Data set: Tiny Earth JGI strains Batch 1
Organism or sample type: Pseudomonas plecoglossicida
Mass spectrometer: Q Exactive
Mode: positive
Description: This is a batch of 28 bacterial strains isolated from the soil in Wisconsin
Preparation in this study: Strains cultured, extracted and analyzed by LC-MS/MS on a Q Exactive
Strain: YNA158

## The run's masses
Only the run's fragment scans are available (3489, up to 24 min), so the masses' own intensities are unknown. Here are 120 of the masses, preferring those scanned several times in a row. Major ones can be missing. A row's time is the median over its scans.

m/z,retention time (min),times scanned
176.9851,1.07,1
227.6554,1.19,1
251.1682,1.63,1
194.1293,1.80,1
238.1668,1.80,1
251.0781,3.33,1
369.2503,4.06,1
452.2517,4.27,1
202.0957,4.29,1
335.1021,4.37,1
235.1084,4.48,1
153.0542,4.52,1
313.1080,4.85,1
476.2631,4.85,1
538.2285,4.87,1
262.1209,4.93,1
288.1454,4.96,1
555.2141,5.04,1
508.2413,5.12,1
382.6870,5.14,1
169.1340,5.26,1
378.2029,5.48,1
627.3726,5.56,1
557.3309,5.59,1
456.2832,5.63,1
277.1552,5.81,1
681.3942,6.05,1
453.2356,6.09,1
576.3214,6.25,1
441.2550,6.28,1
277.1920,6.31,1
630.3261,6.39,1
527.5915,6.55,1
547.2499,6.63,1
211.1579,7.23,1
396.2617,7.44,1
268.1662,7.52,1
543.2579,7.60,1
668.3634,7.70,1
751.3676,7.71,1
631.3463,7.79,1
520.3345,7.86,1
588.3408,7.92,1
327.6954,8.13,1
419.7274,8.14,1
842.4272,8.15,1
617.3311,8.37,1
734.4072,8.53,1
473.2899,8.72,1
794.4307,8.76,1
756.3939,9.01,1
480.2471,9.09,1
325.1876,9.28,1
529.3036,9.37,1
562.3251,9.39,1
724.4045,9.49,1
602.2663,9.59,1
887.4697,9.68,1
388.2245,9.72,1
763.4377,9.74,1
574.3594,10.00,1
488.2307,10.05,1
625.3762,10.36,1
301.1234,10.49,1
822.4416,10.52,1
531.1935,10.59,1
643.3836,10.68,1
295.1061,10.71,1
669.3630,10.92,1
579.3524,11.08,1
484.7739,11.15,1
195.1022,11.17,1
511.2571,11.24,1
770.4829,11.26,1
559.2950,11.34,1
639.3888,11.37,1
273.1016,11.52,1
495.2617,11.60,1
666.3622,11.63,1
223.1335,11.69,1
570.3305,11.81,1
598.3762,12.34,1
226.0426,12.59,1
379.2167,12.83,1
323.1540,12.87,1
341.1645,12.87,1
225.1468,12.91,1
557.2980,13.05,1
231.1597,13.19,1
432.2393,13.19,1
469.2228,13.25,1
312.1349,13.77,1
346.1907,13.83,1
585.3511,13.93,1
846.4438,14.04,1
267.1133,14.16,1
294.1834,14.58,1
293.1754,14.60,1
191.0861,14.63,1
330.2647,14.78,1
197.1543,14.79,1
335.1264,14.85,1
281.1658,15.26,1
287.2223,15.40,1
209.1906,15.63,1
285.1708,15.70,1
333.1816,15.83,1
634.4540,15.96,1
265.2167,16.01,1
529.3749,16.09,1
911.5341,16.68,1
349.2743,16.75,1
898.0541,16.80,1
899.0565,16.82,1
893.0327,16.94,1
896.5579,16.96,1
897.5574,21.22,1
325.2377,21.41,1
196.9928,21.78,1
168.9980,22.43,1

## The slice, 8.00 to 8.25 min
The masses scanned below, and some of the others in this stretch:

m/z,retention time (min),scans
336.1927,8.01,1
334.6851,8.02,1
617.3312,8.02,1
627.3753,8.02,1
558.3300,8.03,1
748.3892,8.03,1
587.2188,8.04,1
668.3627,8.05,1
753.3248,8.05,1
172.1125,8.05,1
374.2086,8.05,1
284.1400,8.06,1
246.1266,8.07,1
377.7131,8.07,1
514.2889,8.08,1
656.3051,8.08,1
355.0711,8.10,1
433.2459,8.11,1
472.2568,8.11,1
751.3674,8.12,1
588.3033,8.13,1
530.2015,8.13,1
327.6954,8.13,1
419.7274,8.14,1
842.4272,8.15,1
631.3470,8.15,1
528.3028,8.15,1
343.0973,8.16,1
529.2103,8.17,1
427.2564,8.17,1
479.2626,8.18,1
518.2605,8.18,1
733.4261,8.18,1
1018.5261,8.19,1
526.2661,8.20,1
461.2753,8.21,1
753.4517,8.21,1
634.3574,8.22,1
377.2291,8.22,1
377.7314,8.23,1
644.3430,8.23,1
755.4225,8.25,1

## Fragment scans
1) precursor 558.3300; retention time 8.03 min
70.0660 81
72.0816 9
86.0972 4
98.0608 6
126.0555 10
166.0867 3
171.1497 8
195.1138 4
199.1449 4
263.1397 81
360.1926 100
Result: Tentatively CC(C)C(N)C(=O)NC(C(=O)N1CCCC1C(=O)N1CCCC1C(=O)NC(Cc1ccccc1)C(=O)O)C(C)C or a related isomer (C29H43N5O6, [M+H]+). Confidence 0.67.
Annotated peaks: 70.0660 C4H8N+ | 72.0816 C4H10N+ | 98.0608 C5H8NO+ | 126.0555 C6H8NO2+ | 171.1497 C9H19N2O+ | 195.1138 C10H15N2O2+ | 199.1449 C10H19N2O2+ | 263.1397 C14H19N2O3+ | 360.1926 C19H26N3O4+

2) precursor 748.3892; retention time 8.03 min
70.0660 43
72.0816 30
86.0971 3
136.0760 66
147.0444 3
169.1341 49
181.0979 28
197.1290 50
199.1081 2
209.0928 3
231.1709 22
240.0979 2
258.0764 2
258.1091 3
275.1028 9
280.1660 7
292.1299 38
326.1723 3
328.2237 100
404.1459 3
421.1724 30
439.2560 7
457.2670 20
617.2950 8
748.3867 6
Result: Tentatively CC(C)CC(NC(=O)C(NC(=O)C1CCCN1C(=O)C(CCC(=O)O)NC(=O)C(CCC(N)=O)NC(=O)C(N)Cc1ccc(O)cc1)C(C)C)C(=O)O or a related isomer (C35H53N7O11, [M+H]+). Confidence 0.52. Class: Carboxylic acids and derivatives.
Candidates for C35H53N7O11 [M+H]+, with the chance of each: 0.37 CC(C)CC(NC(=O)C(NC(=O)C1CCCN1C(=O)C(CCC(=O)O)NC(=O)C(CCC(N)=O)NC(=O)C(N)Cc1ccc(O)cc1)C(C)C)C(=O)O | 0.63 none of these
Annotated peaks: 70.0660 C4H8N+ | 72.0816 C4H10N+ | 136.0760 C8H10NO+ | 169.1341 C9H17N2O+ | 181.0979 C9H13N2O2+ | 197.1290 C10H17N2O2+ | 231.1709 C11H23N2O3+ | 275.1028 C14H15N2O4+ | 280.1660 C14H22N3O3+ | 292.1299 C14H18N3O4+ | 328.2237 C16H30N3O4+ | 617.2950 C29H41N6O9+ | 748.3867 precursor

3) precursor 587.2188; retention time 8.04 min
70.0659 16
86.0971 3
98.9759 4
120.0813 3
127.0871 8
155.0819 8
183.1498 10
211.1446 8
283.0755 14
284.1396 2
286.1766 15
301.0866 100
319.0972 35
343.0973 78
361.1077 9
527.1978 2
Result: Fragments with one fitting formula: 155.0819 C7H11N2O2+, 127.0871 C6H11N2O+. Candidate ion formulas, none certain: C36H31N2O6+ 0.19; C28H35N4O8S+ 0.14.

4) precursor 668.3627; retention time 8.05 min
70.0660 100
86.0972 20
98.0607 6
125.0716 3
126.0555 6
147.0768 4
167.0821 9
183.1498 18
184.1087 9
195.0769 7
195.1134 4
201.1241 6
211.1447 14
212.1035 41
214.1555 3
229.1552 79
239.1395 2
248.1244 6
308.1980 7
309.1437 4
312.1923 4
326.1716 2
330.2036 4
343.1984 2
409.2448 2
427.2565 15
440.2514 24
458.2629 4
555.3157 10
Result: Ion C30H50N7O10+, likely [M+H]+ of C30H49N7O10; structure open. Confidence 0.78.
Annotated peaks: 70.0660 C4H8N+ | 86.0972 C5H12N+ | 98.0607 C5H8NO+ | 126.0555 C6H8NO2+ | 167.0821 C8H11N2O2+ | 183.1498 C10H19N2O+ | 184.1087 C8H14N3O2+ | 195.0769 C9H11N2O3+ | 201.1241 C9H17N2O3+ | 211.1447 C11H19N2O2+ | 212.1035 C9H14N3O3+ | 229.1552 C11H21N2O3+ | 248.1244 C9H18N3O5+ | 308.1980 C16H26N3O3+ | 312.1923 C15H26N3O4+ | 330.2036 C15H28N3O5+ | 458.2629 C20H36N5O7+ | 555.3157 C25H43N6O8+

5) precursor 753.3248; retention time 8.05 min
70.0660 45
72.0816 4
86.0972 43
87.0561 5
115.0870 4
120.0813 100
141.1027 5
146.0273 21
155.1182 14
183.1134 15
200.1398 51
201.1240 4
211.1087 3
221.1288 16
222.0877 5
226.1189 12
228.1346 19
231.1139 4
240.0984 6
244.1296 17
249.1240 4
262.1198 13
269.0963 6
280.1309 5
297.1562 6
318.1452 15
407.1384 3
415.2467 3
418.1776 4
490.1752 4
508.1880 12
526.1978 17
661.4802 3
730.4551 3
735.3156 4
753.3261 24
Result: Fragments with one fitting formula: 155.1182 C8H15N2O+, 120.0813 C8H10N+, 86.0972 C5H12N+.

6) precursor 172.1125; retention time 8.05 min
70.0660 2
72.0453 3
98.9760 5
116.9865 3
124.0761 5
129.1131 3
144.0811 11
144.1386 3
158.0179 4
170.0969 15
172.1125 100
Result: Ion formula probably C12H14N+.

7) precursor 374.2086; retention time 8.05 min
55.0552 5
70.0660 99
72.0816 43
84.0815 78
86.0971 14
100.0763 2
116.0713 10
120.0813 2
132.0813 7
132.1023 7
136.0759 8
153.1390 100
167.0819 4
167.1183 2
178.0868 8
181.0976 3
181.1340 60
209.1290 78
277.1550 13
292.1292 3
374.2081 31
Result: Ion C20H28N3O4+, likely [M+H]+ of C20H27N3O4; structure open. Confidence 0.91. Class: Carboxylic acids and derivatives.
Annotated peaks: 55.0552 C4H7+ | 70.0660 C4H8N+ | 72.0816 C4H10N+ | 84.0815 C5H10N+ | 86.0971 C5H12N+ | 116.0713 C5H10NO2+ | 132.0813 C9H10N+ | 132.1023 C6H14NO2+ | 136.0759 C8H10NO+ | 153.1390 C9H17N2+ | 167.0819 C8H11N2O2+ | 178.0868 C10H12NO2+ | 181.1340 C10H17N2O+ | 209.1290 C11H17N2O2+ | 277.1550 C15H21N2O3+ (loss of C5H7NO) | 374.2081 precursor

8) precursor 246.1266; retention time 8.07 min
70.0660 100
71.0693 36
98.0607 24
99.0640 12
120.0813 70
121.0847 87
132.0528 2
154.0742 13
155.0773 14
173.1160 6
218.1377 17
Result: Fragments with one fitting formula: 120.0813 C8H10N+, 98.0607 C5H8NO+.

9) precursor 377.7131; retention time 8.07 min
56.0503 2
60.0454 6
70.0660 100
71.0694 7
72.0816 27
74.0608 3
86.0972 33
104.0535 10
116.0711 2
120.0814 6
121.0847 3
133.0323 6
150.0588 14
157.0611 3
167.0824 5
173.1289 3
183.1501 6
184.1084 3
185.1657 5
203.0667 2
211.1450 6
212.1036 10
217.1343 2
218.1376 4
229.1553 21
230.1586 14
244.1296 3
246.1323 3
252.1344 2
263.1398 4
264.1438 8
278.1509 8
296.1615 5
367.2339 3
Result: Fragments with one fitting formula: 120.0814 C8H10N+, 86.0972 C5H12N+.

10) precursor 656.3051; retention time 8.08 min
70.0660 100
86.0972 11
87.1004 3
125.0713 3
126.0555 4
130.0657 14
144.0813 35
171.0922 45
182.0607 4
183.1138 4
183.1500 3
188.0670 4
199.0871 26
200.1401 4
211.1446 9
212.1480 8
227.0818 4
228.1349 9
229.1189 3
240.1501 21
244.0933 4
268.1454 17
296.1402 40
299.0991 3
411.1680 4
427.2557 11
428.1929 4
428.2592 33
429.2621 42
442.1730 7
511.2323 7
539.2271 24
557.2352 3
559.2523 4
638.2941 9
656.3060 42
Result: Ion C31H42N7O9+, likely [M+H]+ of C31H41N7O9; structure open. Confidence 0.83.
Candidates for C31H41N7O9 [M+H]+, with the chance of each: 0.11 CC(C)C(NC(=O)C(CCC(N)=O)NC(=O)C(CC(=O)O)NC(=O)C1Cc2c([nH]c3ccccc23)CN1C(=O)C1CCCN1)C(=O)O (in silico) | 0.89 none of these
Annotated peaks: 70.0660 C4H8N+ | 86.0972 C5H12N+ | 130.0657 C9H8N+ | 144.0813 C10H10N+ | 171.0922 C11H11N2+ | 182.0607 C12H8NO+ | 183.1138 C9H15N2O2+ | 199.0871 C12H11N2O+ | 200.1401 C9H18N3O2+ | 211.1446 C11H19N2O2+ | 228.1349 C10H18N3O3+ | 240.1501 C15H18N3+ | 244.0933 C9H14N3O5+ | 268.1454 C16H18N3O+ | 296.1402 C17H18N3O2+ | 427.2557 C20H35N4O6+ | 442.1730 C21H24N5O6+ | 511.2323 C25H31N6O6+ | 539.2271 C26H31N6O7+ | 638.2941 C31H40N7O8+ (loss of H2O) | 656.3060 precursor

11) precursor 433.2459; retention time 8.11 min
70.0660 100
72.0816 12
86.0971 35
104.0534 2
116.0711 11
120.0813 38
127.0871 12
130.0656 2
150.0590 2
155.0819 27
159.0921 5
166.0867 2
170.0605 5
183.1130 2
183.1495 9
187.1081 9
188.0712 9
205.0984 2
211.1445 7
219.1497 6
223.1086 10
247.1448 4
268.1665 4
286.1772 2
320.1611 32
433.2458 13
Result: Ion C22H33N4O5+, likely [M+H]+ of C22H32N4O5; structure open. Confidence 0.97. Class: Polypeptides.
Annotated peaks: 70.0660 C4H8N+ | 72.0816 C4H10N+ | 86.0971 C5H12N+ | 116.0711 C5H10NO2+ | 120.0813 C8H10N+ | 127.0871 C6H11N2O+ | 155.0819 C7H11N2O2+ | 159.0921 C10H11N2+ | 170.0605 C11H8NO+ | 183.1495 C10H19N2O+ | 187.1081 C8H15N2O3+ | 188.0712 C11H10NO2+ | 211.1445 C11H19N2O2+ | 219.1497 C13H19N2O+ | 223.1086 C11H15N2O3+ | 247.1448 C14H19N2O2+ | 320.1611 C16H22N3O4+ | 433.2458 precursor

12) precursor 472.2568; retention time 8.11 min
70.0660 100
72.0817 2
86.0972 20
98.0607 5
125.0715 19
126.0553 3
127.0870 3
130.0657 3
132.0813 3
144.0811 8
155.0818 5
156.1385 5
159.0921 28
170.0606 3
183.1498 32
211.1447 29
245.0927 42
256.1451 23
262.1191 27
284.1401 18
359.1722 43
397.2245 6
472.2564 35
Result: Ion C24H34N5O5+, likely [M+H]+ of C24H33N5O5; structure open. Confidence 1.00.
Candidates for C24H33N5O5 [M+H]+, with the chance of each: 0.11 CC(C)CC(N)C(=O)N1CCCC1C(=O)NC(Cc1c[nH]c2ccccc12)C(=O)NCC(=O)O (in silico) | 0.04 CCC(C)C(N)C(=O)N1CCCC1C(=O)NC(Cc1c[nH]c2ccccc12)C(=O)NCC(=O)O (in silico) | 0.85 none of these
Annotated peaks: 70.0660 C4H8N+ | 86.0972 C5H12N+ | 98.0607 C5H8NO+ | 125.0715 C6H9N2O+ | 144.0811 C10H10N+ | 155.0818 C7H11N2O2+ | 156.1385 C9H18NO+ | 159.0921 C10H11N2+ | 183.1498 C10H19N2O+ | 211.1447 C11H19N2O2+ | 245.0927 C13H13N2O3+ | 256.1451 C15H18N3O+ | 262.1191 C13H16N3O3+ | 284.1401 C16H18N3O2+ | 359.1722 C18H23N4O4+ | 397.2245 C22H29N4O3+ (loss of C2H5NO2) | 472.2564 precursor

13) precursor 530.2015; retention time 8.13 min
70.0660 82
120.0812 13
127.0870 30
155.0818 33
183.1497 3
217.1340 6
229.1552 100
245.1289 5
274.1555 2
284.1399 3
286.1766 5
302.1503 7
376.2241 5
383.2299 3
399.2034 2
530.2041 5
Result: Fragments with one fitting formula: 155.0818 C7H11N2O2+, 127.0870 C6H11N2O+, 120.0812 C8H10N+.

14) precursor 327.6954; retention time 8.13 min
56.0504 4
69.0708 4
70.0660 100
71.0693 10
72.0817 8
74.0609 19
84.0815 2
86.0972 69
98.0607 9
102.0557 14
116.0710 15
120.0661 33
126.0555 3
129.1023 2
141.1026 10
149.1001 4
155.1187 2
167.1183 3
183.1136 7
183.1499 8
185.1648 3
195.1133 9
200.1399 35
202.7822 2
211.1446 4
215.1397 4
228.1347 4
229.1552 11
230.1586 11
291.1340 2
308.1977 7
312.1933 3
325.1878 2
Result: Fragments with one fitting formula: 120.0661 C4H10NO3+, 116.0710 C5H10NO2+, 102.0557 C4H8NO2+, 98.0607 C5H8NO+, 86.0972 C5H12N+.

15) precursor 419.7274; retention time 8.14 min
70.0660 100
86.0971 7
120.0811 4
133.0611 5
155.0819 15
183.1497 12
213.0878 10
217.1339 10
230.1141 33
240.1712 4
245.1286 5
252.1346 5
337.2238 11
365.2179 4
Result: Fragments with one fitting formula: 155.0819 C7H11N2O2+, 86.0971 C5H12N+.

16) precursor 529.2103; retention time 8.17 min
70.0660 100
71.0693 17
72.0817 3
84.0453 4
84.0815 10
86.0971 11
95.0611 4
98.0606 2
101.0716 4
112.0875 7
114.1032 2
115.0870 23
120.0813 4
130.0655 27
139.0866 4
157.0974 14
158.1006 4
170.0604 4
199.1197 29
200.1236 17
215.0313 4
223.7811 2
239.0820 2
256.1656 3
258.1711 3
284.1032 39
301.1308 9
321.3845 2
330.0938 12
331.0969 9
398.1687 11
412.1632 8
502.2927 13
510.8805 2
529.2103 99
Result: Ion C21H34N7O5S2+, likely [M+H]+ of C21H33N7O5S2; structure open. The selected precursor is its M+1 isotope peak. Confidence 0.84.

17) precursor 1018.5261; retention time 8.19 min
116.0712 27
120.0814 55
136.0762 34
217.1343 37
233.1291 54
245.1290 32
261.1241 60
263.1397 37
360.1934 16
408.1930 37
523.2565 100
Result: Fragments with one fitting formula: 136.0762 C8H10NO+, 120.0814 C8H10N+, 116.0712 C5H10NO2+.

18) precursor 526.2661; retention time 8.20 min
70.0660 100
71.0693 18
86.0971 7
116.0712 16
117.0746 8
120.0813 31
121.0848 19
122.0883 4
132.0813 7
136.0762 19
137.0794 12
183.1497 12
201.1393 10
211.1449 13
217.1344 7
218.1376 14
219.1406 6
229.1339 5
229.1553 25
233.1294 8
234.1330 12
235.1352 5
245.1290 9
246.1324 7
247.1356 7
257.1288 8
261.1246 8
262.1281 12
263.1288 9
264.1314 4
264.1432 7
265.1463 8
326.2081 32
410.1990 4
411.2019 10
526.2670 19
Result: Ion formula probably C25H37N5NaO6+. Another ion of the same compound would help confirm this. Confidence 0.52.
Annotated peaks: 70.0660 C4H8N+ | 86.0971 C5H12N+ | 116.0712 C5H10NO2+ | 120.0813 C8H10N+ | 132.0813 C9H10N+ | 136.0762 C8H10NO+ | 137.0794 C4H10N4Na+ | 183.1497 C10H19N2O+ | 201.1393 C13H17N2+ | 211.1449 C11H19N2O2+ | 217.1344 C13H17N2O+ | 218.1376 C9H17N5Na+ | 229.1339 C14H17N2O+ | 229.1553 C11H21N2O3+ | 233.1294 C13H17N2O2+ | 234.1330 C9H17N5NaO+ | 245.1290 C14H17N2O2+ | 257.1288 C15H17N2O2+ | 261.1246 C14H17N2O3+ | 262.1281 C10H17N5NaO2+ | 263.1288 C15H19O4+ | 264.1432 C10H19N5NaO2+ | 265.1463 C16H17N4+ | 326.2081 C16H28N3O4+ | 411.2019 C20H28N4NaO4+ | 526.2670 precursor

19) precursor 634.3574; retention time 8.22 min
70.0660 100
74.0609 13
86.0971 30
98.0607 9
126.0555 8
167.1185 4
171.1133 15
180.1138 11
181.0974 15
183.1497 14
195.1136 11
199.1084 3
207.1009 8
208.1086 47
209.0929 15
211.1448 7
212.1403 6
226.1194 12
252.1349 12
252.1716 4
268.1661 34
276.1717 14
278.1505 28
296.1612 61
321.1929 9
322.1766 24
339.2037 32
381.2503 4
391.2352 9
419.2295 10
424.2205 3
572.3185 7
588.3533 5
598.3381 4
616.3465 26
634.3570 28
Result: Ion C30H48N7O8+, likely [M+H]+ of C30H47N7O8; structure open. Confidence 0.99. Class: Carboxylic acids and derivatives.
Annotated peaks: 70.0660 C4H8N+ | 74.0609 C3H8NO+ | 86.0971 C5H12N+ | 98.0607 C5H8NO+ | 126.0555 C6H8NO2+ | 171.1133 C8H15N2O2+ | 180.1138 C9H14N3O+ | 181.0974 C9H13N2O2+ | 183.1497 C10H19N2O+ | 195.1136 C10H15N2O2+ | 208.1086 C10H14N3O2+ | 209.0929 C10H13N2O3+ | 211.1448 C11H19N2O2+ | 212.1403 C10H18N3O2+ | 226.1194 C10H16N3O3+ | 252.1349 C12H18N3O3+ | 268.1661 C13H22N3O3+ | 276.1717 C15H22N3O2+ | 278.1505 C14H20N3O3+ | 296.1612 C14H22N3O4+ | 321.1929 C16H25N4O3+ | 322.1766 C16H24N3O4+ | 339.2037 C16H27N4O4+ | 419.2295 C21H31N4O5+ | 588.3533 C29H46N7O6+ (loss of CH2O2) | 616.3465 C30H46N7O7+ (loss of H2O) | 634.3570 precursor

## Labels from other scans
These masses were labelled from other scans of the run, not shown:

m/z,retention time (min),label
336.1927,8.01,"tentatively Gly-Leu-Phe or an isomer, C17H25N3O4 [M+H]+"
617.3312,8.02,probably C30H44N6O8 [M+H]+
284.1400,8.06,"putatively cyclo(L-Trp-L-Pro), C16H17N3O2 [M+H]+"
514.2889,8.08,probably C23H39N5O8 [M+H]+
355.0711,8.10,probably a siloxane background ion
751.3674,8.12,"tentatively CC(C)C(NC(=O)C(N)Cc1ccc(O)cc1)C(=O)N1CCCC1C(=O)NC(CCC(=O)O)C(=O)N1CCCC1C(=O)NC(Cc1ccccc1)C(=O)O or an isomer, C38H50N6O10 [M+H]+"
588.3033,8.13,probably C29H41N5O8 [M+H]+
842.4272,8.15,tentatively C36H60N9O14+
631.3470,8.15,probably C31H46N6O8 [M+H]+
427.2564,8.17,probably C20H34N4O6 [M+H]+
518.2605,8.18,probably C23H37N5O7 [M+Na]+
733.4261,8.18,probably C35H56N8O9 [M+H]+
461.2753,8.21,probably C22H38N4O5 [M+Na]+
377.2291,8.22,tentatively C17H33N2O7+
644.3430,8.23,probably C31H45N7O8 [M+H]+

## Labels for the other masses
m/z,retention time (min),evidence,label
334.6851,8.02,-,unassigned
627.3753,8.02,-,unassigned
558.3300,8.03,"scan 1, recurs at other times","tentatively CC(C)C(N)C(=O)NC(C(=O)N1CCCC1C(=O)N1CCCC1C(=O)NC(Cc1ccccc1)C(=O)O)C(C)C or an isomer, C29H43N5O6 [M+H]+ (perhaps background, or a peak's tail)"
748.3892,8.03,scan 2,"tentatively CC(C)CC(NC(=O)C(NC(=O)C1CCCN1C(=O)C(CCC(=O)O)NC(=O)C(CCC(N)=O)NC(=O)C(N)Cc1ccc(O)cc1)C(C)C)C(=O)O or an isomer, C35H53N7O11 [M+H]+"
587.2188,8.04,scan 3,unassigned
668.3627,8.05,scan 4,probably C30H49N7O10 [M+H]+
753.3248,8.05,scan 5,unassigned
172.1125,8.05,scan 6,tentatively C12H14N+
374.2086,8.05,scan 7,probably C20H27N3O4 [M+H]+
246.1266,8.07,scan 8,unassigned
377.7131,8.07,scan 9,unassigned
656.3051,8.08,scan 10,probably C31H41N7O9 [M+H]+
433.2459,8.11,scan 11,probably C22H32N4O5 [M+H]+
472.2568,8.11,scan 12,probably C24H33N5O5 [M+H]+
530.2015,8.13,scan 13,unassigned
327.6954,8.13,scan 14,unassigned
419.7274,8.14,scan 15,unassigned
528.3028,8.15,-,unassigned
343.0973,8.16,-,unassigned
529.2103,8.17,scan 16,perhaps an isotope peak of C21H34N7O5S2+
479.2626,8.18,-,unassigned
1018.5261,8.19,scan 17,unassigned
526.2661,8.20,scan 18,tentatively C25H37N5NaO6+
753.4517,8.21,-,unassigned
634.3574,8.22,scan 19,probably C30H47N7O8 [M+H]+
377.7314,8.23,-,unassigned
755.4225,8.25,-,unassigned